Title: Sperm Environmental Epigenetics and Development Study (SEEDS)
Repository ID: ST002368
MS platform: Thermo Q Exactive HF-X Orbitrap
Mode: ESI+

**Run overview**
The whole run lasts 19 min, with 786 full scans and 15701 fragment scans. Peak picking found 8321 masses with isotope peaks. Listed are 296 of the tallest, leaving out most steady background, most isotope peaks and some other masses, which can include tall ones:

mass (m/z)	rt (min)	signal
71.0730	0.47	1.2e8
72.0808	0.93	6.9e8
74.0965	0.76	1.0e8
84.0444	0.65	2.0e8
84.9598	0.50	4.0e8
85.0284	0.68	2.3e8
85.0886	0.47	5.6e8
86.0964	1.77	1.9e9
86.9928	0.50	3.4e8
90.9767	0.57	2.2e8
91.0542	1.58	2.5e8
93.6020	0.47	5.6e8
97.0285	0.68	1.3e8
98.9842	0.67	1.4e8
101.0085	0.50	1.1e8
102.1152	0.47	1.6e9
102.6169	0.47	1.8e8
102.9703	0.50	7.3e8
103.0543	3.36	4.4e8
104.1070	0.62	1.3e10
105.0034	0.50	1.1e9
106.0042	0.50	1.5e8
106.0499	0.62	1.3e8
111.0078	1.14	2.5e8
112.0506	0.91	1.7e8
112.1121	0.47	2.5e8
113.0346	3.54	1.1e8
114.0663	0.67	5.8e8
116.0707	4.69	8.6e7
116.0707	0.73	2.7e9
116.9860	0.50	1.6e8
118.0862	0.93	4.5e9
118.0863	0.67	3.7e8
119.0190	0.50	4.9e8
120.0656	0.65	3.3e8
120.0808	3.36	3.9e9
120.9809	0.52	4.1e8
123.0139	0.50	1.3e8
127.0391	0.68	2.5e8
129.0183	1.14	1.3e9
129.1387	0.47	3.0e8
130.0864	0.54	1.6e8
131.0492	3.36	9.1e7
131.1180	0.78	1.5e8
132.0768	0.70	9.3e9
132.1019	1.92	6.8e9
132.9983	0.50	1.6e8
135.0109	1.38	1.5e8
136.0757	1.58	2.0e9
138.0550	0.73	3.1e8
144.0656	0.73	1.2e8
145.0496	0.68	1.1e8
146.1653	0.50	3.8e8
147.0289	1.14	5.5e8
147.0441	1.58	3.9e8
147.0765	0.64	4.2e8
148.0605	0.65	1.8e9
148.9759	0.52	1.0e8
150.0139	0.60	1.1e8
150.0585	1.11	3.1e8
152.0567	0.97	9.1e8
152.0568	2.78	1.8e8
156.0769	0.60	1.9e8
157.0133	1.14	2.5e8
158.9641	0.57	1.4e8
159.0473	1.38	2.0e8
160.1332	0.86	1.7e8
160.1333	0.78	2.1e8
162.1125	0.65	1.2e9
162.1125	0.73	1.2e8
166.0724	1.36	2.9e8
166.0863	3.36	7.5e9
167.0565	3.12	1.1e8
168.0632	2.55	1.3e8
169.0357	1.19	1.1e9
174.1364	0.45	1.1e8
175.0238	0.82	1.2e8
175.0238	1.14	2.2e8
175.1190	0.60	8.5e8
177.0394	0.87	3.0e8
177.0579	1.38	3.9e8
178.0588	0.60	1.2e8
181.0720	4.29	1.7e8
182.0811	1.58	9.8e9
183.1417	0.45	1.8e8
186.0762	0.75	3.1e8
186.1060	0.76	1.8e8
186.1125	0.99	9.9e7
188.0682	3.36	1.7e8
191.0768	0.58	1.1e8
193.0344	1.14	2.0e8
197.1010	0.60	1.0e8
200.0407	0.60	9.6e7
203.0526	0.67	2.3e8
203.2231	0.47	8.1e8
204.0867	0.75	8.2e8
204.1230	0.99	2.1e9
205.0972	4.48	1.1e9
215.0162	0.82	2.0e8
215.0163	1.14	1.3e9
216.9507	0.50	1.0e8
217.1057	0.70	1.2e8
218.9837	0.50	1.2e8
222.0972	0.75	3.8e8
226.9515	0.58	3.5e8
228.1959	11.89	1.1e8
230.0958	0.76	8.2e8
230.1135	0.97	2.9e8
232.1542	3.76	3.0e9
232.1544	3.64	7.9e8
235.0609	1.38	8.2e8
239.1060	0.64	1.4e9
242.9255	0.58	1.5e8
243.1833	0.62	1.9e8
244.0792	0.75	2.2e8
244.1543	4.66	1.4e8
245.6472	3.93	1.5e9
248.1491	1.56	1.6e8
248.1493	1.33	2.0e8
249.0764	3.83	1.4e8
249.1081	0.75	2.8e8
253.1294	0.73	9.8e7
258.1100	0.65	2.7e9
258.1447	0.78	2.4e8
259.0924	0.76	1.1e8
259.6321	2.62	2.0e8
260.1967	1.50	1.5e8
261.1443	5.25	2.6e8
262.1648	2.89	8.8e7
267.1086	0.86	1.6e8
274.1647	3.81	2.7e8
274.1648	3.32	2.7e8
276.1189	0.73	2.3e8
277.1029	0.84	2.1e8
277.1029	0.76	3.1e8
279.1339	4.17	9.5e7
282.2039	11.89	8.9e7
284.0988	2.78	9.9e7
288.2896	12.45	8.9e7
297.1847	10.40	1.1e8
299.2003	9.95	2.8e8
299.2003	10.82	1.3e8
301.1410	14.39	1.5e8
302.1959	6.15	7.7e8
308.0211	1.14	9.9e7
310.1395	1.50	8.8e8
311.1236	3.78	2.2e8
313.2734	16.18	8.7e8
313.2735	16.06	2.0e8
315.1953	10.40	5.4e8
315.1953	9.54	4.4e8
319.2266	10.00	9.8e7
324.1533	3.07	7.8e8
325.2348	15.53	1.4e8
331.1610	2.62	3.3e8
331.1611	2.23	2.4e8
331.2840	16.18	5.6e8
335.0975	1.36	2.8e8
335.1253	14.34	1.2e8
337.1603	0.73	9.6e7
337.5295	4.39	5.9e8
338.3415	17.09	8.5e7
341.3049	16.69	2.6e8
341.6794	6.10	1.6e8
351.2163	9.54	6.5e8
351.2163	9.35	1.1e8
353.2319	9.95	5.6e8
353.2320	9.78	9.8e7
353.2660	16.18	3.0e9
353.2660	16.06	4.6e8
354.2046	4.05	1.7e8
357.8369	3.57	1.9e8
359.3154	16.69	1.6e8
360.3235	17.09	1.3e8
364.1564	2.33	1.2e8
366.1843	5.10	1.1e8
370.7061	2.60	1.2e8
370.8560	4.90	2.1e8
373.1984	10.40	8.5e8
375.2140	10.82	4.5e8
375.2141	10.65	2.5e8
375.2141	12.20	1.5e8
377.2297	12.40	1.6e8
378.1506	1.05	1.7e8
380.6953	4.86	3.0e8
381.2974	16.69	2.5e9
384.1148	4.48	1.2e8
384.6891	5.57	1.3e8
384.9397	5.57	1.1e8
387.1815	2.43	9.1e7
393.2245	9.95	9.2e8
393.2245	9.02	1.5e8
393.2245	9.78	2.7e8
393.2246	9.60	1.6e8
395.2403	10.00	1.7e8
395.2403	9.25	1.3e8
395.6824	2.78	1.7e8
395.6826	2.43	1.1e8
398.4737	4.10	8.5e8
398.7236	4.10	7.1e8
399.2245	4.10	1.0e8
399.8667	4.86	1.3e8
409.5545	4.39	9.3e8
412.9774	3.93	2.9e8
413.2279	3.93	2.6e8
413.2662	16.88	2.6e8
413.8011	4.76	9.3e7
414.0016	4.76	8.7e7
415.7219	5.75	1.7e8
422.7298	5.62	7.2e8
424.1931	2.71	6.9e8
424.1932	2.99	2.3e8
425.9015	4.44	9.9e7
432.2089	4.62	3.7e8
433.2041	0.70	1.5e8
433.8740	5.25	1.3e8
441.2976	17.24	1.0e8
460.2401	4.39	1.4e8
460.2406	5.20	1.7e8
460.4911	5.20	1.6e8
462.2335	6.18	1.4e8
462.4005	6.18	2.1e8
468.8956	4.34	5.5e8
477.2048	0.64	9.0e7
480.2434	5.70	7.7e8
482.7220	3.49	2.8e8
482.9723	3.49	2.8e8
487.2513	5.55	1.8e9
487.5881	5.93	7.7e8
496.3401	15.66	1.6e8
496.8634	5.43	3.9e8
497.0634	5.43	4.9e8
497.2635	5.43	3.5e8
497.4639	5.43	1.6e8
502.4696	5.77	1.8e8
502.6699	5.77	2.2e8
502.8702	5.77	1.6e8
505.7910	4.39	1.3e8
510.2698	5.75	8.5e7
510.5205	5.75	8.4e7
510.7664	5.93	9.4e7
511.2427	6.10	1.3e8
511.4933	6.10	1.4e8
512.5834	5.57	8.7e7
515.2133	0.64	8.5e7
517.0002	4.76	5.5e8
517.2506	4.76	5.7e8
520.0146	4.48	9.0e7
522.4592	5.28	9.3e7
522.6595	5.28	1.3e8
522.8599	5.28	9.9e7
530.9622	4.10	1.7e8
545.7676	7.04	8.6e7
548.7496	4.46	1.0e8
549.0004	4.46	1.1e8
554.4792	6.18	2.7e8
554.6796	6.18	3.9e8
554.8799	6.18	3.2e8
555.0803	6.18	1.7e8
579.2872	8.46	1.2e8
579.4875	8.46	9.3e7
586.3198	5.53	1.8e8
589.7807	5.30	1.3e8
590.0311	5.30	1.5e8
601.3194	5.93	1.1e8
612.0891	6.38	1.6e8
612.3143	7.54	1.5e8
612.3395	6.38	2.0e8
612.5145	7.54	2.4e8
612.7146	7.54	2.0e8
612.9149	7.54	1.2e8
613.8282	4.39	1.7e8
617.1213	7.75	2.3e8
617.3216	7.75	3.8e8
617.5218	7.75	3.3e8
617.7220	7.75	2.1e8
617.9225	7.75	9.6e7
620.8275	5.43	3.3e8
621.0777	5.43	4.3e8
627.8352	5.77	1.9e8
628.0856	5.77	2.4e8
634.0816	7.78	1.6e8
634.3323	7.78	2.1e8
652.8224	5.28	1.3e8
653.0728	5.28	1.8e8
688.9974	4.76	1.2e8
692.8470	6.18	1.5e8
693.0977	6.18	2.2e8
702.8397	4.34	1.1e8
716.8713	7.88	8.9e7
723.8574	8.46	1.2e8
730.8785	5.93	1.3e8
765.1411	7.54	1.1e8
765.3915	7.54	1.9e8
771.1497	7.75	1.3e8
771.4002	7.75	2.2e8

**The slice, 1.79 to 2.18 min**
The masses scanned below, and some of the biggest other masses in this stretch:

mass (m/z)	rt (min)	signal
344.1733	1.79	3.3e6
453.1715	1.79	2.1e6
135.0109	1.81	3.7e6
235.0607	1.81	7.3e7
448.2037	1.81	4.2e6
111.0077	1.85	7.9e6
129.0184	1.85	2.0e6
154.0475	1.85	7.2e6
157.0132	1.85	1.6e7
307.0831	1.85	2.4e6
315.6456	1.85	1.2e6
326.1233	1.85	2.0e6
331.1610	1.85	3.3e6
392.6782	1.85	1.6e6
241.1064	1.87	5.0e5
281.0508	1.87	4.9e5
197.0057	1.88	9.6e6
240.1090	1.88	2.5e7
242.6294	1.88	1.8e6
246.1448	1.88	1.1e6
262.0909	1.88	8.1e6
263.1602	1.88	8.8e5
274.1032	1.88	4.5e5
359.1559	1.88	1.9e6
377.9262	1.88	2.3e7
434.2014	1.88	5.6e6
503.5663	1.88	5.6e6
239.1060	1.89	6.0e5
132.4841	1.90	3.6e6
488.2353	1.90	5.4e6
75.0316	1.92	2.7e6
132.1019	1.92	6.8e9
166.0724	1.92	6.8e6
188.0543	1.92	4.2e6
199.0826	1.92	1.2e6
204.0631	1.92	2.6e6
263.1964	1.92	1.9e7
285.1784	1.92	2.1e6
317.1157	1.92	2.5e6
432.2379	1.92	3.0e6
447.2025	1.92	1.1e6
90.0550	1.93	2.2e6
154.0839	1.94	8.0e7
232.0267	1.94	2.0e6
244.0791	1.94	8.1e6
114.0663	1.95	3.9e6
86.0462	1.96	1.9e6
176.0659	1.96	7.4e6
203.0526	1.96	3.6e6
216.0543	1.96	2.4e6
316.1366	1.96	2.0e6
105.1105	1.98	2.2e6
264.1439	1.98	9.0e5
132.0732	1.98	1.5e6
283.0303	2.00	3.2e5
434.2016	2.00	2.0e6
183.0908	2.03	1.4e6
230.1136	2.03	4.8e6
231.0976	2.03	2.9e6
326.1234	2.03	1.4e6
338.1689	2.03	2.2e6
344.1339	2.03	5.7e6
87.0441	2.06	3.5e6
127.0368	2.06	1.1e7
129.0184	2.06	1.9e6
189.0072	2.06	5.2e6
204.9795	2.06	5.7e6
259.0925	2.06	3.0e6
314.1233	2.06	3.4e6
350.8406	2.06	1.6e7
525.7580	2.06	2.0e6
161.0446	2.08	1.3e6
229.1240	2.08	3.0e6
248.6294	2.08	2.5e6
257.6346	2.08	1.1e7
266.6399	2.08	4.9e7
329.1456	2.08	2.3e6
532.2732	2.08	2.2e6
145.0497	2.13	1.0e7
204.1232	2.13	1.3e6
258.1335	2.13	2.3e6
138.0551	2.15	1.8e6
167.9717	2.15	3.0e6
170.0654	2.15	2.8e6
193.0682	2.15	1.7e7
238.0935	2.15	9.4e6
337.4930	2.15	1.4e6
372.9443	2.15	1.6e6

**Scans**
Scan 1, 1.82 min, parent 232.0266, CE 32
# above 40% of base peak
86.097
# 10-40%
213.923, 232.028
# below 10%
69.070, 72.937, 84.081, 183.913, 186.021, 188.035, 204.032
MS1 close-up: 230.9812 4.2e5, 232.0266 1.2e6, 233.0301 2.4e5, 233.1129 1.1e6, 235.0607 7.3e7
Likely inorganic or metal-containing ion. Confidence 0.80.

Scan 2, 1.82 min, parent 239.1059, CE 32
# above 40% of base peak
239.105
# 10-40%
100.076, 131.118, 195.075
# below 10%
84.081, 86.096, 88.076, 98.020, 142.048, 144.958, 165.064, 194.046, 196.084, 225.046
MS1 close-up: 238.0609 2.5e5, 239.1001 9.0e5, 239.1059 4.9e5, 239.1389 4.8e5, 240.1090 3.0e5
Fragments with one fitting formula: 131.118 C6H15N2O+, 100.076 C5H10NO+, 88.076 C4H10NO+, 86.096 C5H12N+, 84.081 C5H10N+. The spectrum may be mixed.

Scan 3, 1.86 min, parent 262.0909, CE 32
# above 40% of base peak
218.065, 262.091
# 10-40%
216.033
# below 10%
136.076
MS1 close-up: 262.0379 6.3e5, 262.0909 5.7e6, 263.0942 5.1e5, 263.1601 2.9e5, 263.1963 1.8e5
Tentatively Dihydrobiopterin, CC(O)C(O)C1=Nc2c([nH]c(N)nc2=O)NC1 (C9H13N5O3, [M+Na]+). Confidence 0.63.
Assigned peaks: 262.091 C9H13N5NaO3+ (precursor) | 218.065 C7H9N5NaO2+ loss of C2H4O
Ranked candidates for C9H13N5O3 [M+Na]+: Dihydrobiopterin, CC(O)C(O)C1=Nc2c([nH]c(N)nc2=O)NC1: 63% | not listed: 37%

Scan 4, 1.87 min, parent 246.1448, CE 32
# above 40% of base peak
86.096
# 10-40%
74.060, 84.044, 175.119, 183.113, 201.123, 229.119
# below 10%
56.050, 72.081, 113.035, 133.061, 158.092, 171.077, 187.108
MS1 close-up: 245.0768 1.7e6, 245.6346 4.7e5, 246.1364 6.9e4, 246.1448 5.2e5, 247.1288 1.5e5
C10H20N3O4+; most likely C10H19N3O4 as [M+H]+. No structure assigned. Confidence 0.99. Likely class: Carboxylic acids and derivatives.
Assigned peaks: 229.119 C10H17N2O4+ loss of NH3 | 201.123 C9H17N2O3+ loss of CH3NO | 187.108 C8H15N2O3+ loss of C2H5NO | 183.113 C9H15N2O2+ loss of CH5NO2 | 171.077 C7H11N2O3+ loss of C3H9NO | 158.092 C6H12N3O2+ loss of C4H8O2 | 133.061 C4H9N2O3+ | 113.035 C4H5N2O2+ | 86.096 C5H12N+ | 84.044 C4H6NO+ | 74.060 C3H8NO+ | 72.081 C4H10N+ | 56.050 C3H6N+

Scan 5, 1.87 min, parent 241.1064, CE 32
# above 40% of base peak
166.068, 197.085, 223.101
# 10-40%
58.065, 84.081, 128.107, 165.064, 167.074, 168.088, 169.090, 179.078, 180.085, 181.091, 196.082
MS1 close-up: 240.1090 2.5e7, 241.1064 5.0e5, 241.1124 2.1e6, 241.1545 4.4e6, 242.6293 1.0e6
Fragments with one fitting formula: 84.081 C5H10N+, 58.065 C3H8N+. The spectrum may be mixed.

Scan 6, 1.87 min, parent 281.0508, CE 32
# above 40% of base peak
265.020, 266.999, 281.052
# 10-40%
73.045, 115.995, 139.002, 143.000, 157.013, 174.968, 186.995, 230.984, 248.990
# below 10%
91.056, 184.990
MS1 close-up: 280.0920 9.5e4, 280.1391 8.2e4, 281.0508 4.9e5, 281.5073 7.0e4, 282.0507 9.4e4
Likely siloxane background ion. This scan alone may not settle the call. Confidence 0.93.

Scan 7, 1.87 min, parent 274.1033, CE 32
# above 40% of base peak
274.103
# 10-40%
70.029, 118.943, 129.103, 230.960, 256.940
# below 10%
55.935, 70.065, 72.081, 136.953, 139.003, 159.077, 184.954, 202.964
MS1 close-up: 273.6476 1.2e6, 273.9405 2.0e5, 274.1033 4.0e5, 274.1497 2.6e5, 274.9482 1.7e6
Fragments with one fitting formula: 129.103 C6H13N2O+, 72.081 C4H10N+, 70.065 C4H8N+, 70.029 C3H4NO+. The spectrum may be mixed.

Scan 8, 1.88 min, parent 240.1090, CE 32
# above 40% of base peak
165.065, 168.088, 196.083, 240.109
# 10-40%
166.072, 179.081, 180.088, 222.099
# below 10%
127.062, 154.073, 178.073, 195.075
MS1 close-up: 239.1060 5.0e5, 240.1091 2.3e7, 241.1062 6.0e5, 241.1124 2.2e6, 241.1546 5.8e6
Appears at about the same time as scan 3, and the two masses fit one molecule, C9H13N5O3, as [M+Na]+ there and [M+H]+ here. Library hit: Dihydrobiopterin; C9H13N5O3; [M+H]+; CC(O)C(O)C1=Nc2c([nH]c(N)nc2=O)NC1.
Assigned peaks: 240.109 C9H14N5O3+ (precursor) | 222.099 C9H12N5O2+ loss of H2O | 196.083 C7H10N5O2+ loss of C2H4O | 180.088 C7H10N5O+ loss of C2H4O2 | 178.073 C7H8N5O+ loss of C2H6O2 | 168.088 C6H10N5O+ loss of C3H4O2 | 166.072 C6H8N5O+ (piece *C1=Nc2c([nH]c(N)nc2=O)NC1) | 165.065 C6H7N5O+• | 154.073 C5H8N5O+ loss of C4H6O2 | 127.062 C4H7N4O+

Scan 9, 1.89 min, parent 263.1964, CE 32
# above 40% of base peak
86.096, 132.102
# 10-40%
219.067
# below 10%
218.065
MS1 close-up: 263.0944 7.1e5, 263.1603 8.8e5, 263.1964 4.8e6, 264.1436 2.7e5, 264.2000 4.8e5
The ion is C12H27N2O4+. Confidence 1.00.
Assigned peaks: 132.102 C6H14NO2+ | 86.096 C5H12N+

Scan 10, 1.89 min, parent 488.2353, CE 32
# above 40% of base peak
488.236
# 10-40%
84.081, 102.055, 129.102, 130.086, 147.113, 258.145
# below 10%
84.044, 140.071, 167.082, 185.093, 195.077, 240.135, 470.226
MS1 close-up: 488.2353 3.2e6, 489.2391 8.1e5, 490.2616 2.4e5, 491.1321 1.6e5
C20H34N5O9+; most likely C20H33N5O9 as [M+H]+. No structure assigned. Confidence 0.90.
Assigned peaks: 488.236 C20H34N5O9+ (precursor) | 470.226 C20H32N5O8+ loss of H2O | 258.145 C11H20N3O4+ | 240.135 C11H18N3O3+ | 195.077 C9H11N2O3+ | 185.093 C8H13N2O3+ | 167.082 C8H11N2O2+ | 147.113 C6H15N2O2+ | 140.071 C7H10NO2+ | 130.086 C6H12NO2+ | 129.102 C6H13N2O+ | 102.055 C4H8NO2+ | 84.081 C5H10N+ | 84.044 C4H6NO+
Ranked candidates: CC(O)C(NC(=O)C1CCC(=O)N1)C(=O)NC(CCC(=O)O)C(=O)NC(CCCCN)C(=O)O as [M+H]+ (in silico): 9% | CC(O)C(NC(=O)C(N)CCC(=O)O)C(=O)NC(CCC(=O)O)C(=O)NC(CCCCN)C(=O)O as [M+H-H2O]+ (in silico): 4% | not listed: 87%

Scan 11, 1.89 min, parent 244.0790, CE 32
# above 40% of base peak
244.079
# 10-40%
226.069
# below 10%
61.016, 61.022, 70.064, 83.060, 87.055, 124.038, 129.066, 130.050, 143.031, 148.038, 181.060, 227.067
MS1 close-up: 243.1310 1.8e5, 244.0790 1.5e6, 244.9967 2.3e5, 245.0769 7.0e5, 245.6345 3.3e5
[M+Na]+ of C8H15NO6; a weak lead is N-acetylglucosamine, CC(=O)NC1C(O)OC(CO)C(O)C1O or something close to it. Confidence 0.55.
Assigned peaks: 244.079 C8H15NNaO6+ (precursor) | 226.069 C8H13NNaO5+ loss of H2O | 143.031 C4H8NaO4+ | 130.050 C5H8NO3+ | 124.038 C4H7NNaO2+ | 70.064 C4H8N+
Ranked candidates for C8H15NO6 [M+Na]+: N-acetylglucosamine, CC(=O)NC1C(O)OC(CO)C(O)C1O: 32% | N-Acetyl-D-Mannosamine, CC(=O)NC(C=O)C(O)C(O)C(O)CO: 8% | CN(C=O)C1C(O)OC(CO)C(O)C1O: 4% | not listed: 56%

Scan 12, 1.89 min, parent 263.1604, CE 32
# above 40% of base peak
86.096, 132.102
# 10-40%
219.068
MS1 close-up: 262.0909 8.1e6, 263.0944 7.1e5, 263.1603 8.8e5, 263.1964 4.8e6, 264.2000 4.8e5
Best ion formula, uncertain: C11H23N2O5+. Another ion of the same compound would help confirm this. Confidence 0.87. The spectrum may be mixed.
Assigned peaks: 132.102 C6H14NO2+ | 86.096 C5H12N+

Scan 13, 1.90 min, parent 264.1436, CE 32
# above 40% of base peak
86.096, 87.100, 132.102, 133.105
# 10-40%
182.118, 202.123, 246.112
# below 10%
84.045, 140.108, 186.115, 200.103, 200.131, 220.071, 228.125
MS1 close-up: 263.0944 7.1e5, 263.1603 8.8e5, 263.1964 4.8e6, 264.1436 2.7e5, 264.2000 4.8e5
Neutral losses: C5H8O4 to 132.102. Fragments with one fitting formula: 132.102 C6H14NO2+, 86.096 C5H12N+. The spectrum may be mixed.

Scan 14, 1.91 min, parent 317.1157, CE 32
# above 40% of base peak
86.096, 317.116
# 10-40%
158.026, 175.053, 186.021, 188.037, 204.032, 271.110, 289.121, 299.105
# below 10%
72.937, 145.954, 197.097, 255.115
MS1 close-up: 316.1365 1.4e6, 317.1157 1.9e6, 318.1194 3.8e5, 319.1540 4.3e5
Reads as iron adduct ion (FeC12H25N2O4+). Confidence 0.84.

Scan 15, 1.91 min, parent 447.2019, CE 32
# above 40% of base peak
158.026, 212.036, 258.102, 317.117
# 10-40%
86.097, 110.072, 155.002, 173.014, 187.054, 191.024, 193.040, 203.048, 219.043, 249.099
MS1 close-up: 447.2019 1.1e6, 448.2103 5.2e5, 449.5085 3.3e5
Reads as iron adduct ion (FeC18H37N3O6+). Confidence 0.61.

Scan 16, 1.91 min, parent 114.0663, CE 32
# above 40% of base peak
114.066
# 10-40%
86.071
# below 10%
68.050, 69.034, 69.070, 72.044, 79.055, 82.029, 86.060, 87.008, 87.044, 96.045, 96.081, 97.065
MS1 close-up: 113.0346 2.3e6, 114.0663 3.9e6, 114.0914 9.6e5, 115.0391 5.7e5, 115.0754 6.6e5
Tentatively Creatinine, CN1CC(=O)NC1=N (C4H7N3O, [M+H]+).

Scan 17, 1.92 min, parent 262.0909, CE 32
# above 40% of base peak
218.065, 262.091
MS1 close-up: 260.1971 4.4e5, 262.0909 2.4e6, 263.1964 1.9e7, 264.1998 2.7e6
Elutes with scan 8, and the two masses fit one molecule, C9H13N5O3, as [M+H]+ there and [M+Na]+ here. So this ion is probably C9H13N5NaO3+.
Assigned peaks: 262.091 C9H13N5NaO3+ (precursor) | 218.065 C7H9N5NaO2+ loss of C2H4O
Ranked candidates for C9H13N5O3 [M+Na]+: Dihydrobiopterin, CC(O)C(O)C1=Nc2c([nH]c(N)nc2=O)NC1: 11% | not listed: 89%

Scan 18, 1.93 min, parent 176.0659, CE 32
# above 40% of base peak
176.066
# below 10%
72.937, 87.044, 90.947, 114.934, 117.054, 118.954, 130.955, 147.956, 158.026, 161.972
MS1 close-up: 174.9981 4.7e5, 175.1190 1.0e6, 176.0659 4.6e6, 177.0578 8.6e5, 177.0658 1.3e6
Likely inorganic or metal-containing ion. This scan alone may not settle the call. Confidence 0.78.

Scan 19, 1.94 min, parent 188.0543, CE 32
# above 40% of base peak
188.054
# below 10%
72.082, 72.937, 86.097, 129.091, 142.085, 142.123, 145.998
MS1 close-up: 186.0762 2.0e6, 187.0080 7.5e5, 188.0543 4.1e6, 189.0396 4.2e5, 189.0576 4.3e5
The ion is C6H7N5NaO+. Another ion of the same compound would help confirm this.

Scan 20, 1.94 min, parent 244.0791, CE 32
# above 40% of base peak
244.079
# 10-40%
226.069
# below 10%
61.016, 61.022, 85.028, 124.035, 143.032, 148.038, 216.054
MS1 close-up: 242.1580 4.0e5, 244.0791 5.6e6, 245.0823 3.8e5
Tentatively N-Acetyl-D-Mannosamine, CC(=O)NC(C=O)C(O)C(O)C(O)CO (C8H15NO6, [M+Na]+). Confidence 0.68.
Assigned peaks: 244.079 C8H15NNaO6+ (precursor) | 226.069 C8H13NNaO5+ loss of H2O | 143.032 C4H8NaO4+ | 85.028 C4H5O2+
Ranked candidates for C8H15NO6 [M+Na]+: N-Acetyl-D-Mannosamine, CC(=O)NC(C=O)C(O)C(O)C(O)CO: 68% | N-acetylglucosamine, CC(=O)NC1C(O)OC(CO)C(O)C1O: 7% | not listed: 25%

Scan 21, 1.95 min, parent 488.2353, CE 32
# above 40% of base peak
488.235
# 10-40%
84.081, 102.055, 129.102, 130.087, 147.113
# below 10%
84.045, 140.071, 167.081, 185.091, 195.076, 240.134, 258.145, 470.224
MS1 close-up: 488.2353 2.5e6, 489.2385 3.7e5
C20H34N5O9+; most likely C20H33N5O9 as [M+H]+. No structure assigned. Confidence 0.90.
Assigned peaks: 488.235 C20H34N5O9+ (precursor) | 470.224 C20H32N5O8+ loss of H2O | 258.145 C11H20N3O4+ | 240.134 C11H18N3O3+ | 195.076 C9H11N2O3+ | 185.091 C6H11N5O2+• | 167.081 C8H11N2O2+ | 147.113 C6H15N2O2+ | 140.071 C7H10NO2+ | 130.087 C6H12NO2+ | 129.102 C6H13N2O+ | 102.055 C4H8NO2+ | 84.081 C5H10N+ | 84.045 C4H6NO+
Ranked candidates: CC(O)C(NC(=O)C1CCC(=O)N1)C(=O)NC(CCC(=O)O)C(=O)NC(CCCCN)C(=O)O as [M+H]+ (in silico): 9% | CC(O)C(NC(=O)C(N)CCC(=O)O)C(=O)NC(CCC(=O)O)C(=O)NC(CCCCN)C(=O)O as [M+H-H2O]+ (in silico): 4% | not listed: 87%

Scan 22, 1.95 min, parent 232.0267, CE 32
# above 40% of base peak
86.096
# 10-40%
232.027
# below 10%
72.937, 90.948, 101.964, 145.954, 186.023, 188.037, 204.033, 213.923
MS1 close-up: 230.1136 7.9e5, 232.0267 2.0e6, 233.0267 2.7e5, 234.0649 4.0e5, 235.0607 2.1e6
Likely inorganic or metal-containing ion. Confidence 0.80.

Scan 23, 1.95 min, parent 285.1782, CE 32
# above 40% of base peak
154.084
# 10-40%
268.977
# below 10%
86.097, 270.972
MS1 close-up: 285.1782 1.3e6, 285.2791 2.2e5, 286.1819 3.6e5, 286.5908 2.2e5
The ion is C12H26N2NaO4+. Confidence 0.98.
Assigned peaks: 154.084 C6H13NNaO2+

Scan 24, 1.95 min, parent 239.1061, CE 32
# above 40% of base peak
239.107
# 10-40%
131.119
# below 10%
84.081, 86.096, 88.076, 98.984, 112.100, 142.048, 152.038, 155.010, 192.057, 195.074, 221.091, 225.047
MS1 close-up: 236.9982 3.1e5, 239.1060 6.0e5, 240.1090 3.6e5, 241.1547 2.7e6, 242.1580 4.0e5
Fragments with one fitting formula: 131.119 C6H15N2O+, 88.076 C4H10NO+, 86.096 C5H12N+, 84.081 C5H10N+.

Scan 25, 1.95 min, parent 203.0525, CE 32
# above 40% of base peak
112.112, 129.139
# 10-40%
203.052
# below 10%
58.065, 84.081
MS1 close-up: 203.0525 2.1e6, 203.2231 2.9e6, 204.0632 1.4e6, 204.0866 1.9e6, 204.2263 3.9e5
Unassigned. The spectrum may be mixed.

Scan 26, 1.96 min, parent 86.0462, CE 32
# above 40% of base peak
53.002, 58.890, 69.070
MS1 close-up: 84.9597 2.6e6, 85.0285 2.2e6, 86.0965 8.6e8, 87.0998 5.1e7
Best ion formula, uncertain: CH4N5+. The spectrum may be mixed.

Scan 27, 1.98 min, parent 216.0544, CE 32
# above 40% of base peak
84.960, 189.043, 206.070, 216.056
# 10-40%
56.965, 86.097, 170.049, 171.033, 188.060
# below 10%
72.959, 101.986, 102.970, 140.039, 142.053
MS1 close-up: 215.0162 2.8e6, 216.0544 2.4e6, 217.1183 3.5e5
Reads as calcium adduct ion (CaC7H14NO4+). Confidence 0.83.

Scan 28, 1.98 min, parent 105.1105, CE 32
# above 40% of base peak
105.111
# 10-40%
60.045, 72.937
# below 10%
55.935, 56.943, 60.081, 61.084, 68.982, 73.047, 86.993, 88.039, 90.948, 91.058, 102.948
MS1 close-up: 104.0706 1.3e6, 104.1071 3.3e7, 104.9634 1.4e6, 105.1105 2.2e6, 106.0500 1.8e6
Not annotated.

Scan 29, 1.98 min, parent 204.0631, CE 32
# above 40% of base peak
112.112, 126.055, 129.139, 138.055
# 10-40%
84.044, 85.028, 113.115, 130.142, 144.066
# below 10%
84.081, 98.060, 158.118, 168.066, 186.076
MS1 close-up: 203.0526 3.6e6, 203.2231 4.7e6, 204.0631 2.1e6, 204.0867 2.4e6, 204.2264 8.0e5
The ion is C9H11NNaO3+. Another ion of the same compound would help confirm this. Much of the strong signal is not assigned to this ion. The spectrum may be mixed.

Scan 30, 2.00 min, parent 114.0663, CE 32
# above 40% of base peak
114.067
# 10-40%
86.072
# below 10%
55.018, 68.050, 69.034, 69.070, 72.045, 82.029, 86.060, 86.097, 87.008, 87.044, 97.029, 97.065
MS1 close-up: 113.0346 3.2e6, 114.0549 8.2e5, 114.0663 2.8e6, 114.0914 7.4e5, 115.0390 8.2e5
Likely Creatinine, CN1CC(=O)NC1=N or a close isomer (C4H7N3O, [M+H]+).

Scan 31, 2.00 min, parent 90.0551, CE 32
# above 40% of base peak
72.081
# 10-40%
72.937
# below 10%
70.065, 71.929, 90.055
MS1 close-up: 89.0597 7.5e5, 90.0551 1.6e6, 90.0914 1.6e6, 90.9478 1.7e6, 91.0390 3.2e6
Best ion formula, uncertain: C3H8NO2+. Much of the strong signal is not assigned to this ion. The spectrum may be mixed.

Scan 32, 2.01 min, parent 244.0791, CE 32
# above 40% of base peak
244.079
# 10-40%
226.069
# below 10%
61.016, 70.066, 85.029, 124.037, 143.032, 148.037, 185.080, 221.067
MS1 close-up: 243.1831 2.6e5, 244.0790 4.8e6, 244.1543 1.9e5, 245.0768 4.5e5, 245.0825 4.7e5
[M+Na]+ of C8H15NO6; a weak lead is N-acetylglucosamine, CC(=O)NC1C(O)OC(CO)C(O)C1O or something close to it. Confidence 0.56.
Assigned peaks: 244.079 C8H15NNaO6+ (precursor) | 226.069 C8H13NNaO5+ loss of H2O | 143.032 C4H8NaO4+ | 124.037 C4H7NNaO2+ | 85.029 C4H5O2+ | 70.066 C4H8N+
Ranked candidates for C8H15NO6 [M+Na]+: N-acetylglucosamine, CC(=O)NC1C(O)OC(CO)C(O)C1O: 24% | N-Acetyl-D-Mannosamine, CC(=O)NC(C=O)C(O)C(O)C(O)CO: 7% | 2-ethanimidoyl-6-(hydroxymethyl)oxane-2,3,4,5-tetrol, CC(=N)C1(O)OC(CO)C(O)C(O)C1O: 4% | CN(C=O)C1C(O)OC(CO)C(O)C1O: 4% | not listed: 61%

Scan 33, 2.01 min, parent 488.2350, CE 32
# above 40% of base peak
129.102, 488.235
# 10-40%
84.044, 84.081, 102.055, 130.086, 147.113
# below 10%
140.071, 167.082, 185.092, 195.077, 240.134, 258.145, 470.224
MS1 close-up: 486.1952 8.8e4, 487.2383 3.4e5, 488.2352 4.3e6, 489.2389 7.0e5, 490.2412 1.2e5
C20H34N5O9+; most likely C20H33N5O9 as [M+H]+. No structure assigned. Confidence 0.90. Likely class: Polypeptides.
Assigned peaks: 488.235 C20H34N5O9+ (precursor) | 470.224 C20H32N5O8+ loss of H2O | 258.145 C11H20N3O4+ | 240.134 C11H18N3O3+ | 195.077 C9H11N2O3+ | 185.092 C8H13N2O3+ | 167.082 C8H11N2O2+ | 147.113 C6H15N2O2+ | 140.071 C7H10NO2+ | 130.086 C6H12NO2+ | 129.102 C6H13N2O+ | 102.055 C4H8NO2+ | 84.081 C5H10N+ | 84.044 C4H6NO+
Ranked candidates: CC(O)C(NC(=O)C1CCC(=O)N1)C(=O)NC(CCC(=O)O)C(=O)NC(CCCCN)C(=O)O as [M+H]+ (in silico): 9% | CC(O)C(NC(=O)C(N)CCC(=O)O)C(=O)NC(CCC(=O)O)C(=O)NC(CCCCN)C(=O)O as [M+H-H2O]+ (in silico): 4% | not listed: 87%

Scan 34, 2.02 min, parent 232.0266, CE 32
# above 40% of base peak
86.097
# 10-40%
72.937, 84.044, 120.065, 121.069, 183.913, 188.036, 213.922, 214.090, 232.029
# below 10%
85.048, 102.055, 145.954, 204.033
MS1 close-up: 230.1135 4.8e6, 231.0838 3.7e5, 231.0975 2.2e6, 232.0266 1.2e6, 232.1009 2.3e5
Likely inorganic or metal-containing ion. Confidence 0.80.

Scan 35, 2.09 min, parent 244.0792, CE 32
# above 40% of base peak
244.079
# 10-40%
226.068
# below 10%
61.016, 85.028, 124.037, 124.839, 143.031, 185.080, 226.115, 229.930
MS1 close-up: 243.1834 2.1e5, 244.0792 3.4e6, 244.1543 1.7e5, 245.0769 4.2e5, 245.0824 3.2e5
[M+Na]+ of C8H15NO6; a weak lead is N-acetylglucosamine, CC(=O)NC1C(O)OC(CO)C(O)C1O or something close to it. Confidence 0.56.
Assigned peaks: 244.079 C8H15NNaO6+ (precursor) | 226.068 C8H13NNaO5+ loss of H2O | 143.031 C4H8NaO4+ | 124.037 C4H7NNaO2+ | 85.028 C4H5O2+
Ranked candidates for C8H15NO6 [M+Na]+: N-acetylglucosamine, CC(=O)NC1C(O)OC(CO)C(O)C1O: 24% | N-Acetyl-D-Mannosamine, CC(=O)NC(C=O)C(O)C(O)C(O)CO: 7% | 2-ethanimidoyl-6-(hydroxymethyl)oxane-2,3,4,5-tetrol, CC(=N)C1(O)OC(CO)C(O)C(O)C1O: 4% | CN(C=O)C1C(O)OC(CO)C(O)C1O: 4% | not listed: 61%

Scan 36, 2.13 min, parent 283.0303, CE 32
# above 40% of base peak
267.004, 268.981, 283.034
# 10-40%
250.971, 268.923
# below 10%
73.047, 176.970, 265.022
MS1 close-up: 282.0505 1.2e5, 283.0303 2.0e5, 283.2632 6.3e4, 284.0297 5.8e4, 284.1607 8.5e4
Likely inorganic or metal-containing ion. Confidence 0.80.

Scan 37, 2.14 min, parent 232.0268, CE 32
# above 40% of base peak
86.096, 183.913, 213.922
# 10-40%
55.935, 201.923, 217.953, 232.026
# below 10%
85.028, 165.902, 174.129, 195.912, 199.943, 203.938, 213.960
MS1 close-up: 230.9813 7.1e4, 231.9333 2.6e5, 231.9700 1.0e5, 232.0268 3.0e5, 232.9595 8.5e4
Likely inorganic or metal-containing ion. Confidence 0.80. The spectrum may be mixed.

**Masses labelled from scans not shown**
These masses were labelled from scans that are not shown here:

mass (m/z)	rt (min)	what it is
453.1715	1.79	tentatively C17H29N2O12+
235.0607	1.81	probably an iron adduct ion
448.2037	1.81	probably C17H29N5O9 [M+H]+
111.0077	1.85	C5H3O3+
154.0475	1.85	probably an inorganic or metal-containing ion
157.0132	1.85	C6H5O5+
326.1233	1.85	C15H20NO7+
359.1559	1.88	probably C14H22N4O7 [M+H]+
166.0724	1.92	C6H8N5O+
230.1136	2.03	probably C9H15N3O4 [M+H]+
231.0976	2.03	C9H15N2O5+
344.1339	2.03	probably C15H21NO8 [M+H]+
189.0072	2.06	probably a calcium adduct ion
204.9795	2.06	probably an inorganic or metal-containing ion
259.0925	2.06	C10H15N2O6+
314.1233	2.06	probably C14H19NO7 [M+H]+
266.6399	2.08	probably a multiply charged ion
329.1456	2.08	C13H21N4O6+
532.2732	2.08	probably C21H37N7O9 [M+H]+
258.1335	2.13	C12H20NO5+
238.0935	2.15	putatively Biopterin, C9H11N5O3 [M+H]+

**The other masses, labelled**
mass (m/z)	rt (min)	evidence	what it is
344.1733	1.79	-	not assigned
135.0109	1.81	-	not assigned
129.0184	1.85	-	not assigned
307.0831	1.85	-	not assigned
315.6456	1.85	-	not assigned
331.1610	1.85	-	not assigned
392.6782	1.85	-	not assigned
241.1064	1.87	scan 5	not assigned
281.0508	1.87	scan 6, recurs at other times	probably a siloxane background ion (perhaps background, or a peak's tail)
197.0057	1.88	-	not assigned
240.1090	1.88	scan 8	putatively Dihydrobiopterin, C9H13N5O3 [M+H]+
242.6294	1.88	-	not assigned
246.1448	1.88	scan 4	probably C10H19N3O4 [M+H]+
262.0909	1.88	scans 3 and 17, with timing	probably [M+Na]+ of the molecule that gives 240.1090 (putatively Dihydrobiopterin)
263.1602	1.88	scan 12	tentatively C11H23N2O5+ (the spectrum may be mixed)
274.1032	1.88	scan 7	not assigned
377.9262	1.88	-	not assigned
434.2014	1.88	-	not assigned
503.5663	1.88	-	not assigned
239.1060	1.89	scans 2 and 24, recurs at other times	not assigned (perhaps background, or a peak's tail)
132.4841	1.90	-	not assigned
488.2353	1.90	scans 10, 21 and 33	probably C20H33N5O9 [M+H]+
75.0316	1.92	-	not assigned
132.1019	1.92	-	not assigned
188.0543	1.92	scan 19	probably C6H7N5NaO+
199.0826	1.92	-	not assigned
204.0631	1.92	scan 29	probably C9H11NNaO3+ (the spectrum may be mixed)
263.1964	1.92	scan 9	C12H27N2O4+
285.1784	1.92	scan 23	C12H26N2NaO4+
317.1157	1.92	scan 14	probably an iron adduct ion
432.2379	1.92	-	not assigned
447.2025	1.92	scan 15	probably an iron adduct ion
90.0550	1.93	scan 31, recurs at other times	tentatively C3H8NO2+ (the spectrum may be mixed) (perhaps background, or a peak's tail)
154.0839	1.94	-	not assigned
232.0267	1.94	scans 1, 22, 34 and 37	probably an inorganic or metal-containing ion
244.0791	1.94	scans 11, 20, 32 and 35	tentatively N-acetylglucosamine or an isomer, C8H15NO6 [M+Na]+
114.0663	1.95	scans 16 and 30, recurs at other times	likely Creatinine or an isomer, C4H7N3O [M+H]+ (perhaps background, or a peak's tail)
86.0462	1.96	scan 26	tentatively CH4N5+ (the spectrum may be mixed)
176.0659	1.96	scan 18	probably an inorganic or metal-containing ion
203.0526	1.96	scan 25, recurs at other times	not assigned (perhaps background, or a peak's tail)
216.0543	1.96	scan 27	probably a calcium adduct ion
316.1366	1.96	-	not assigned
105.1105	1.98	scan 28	not assigned
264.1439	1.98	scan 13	not assigned
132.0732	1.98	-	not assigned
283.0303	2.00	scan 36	probably an inorganic or metal-containing ion
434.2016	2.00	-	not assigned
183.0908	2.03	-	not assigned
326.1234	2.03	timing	probably [M+H-H2O]+ of the molecule that gives 344.1339 (C15H21NO8)
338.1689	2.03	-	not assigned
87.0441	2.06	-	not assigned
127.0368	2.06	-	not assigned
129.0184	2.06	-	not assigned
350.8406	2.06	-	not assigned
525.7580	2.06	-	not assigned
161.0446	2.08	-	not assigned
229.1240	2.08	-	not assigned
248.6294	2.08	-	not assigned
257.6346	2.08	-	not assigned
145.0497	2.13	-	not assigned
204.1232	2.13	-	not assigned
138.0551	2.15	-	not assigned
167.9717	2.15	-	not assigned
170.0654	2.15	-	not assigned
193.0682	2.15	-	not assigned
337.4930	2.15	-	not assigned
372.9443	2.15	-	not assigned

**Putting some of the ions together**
- At 1.88 min, 2 masses probably come from one molecule, putatively Dihydrobiopterin (C9H13N5O3): 240.1090 [M+H]+ and 262.0909 [M+Na]+.
- At 2.03 min, 2 masses probably come from one molecule, C15H21NO8: 344.1339 [M+H]+ and 326.1234 [M+H-H2O]+.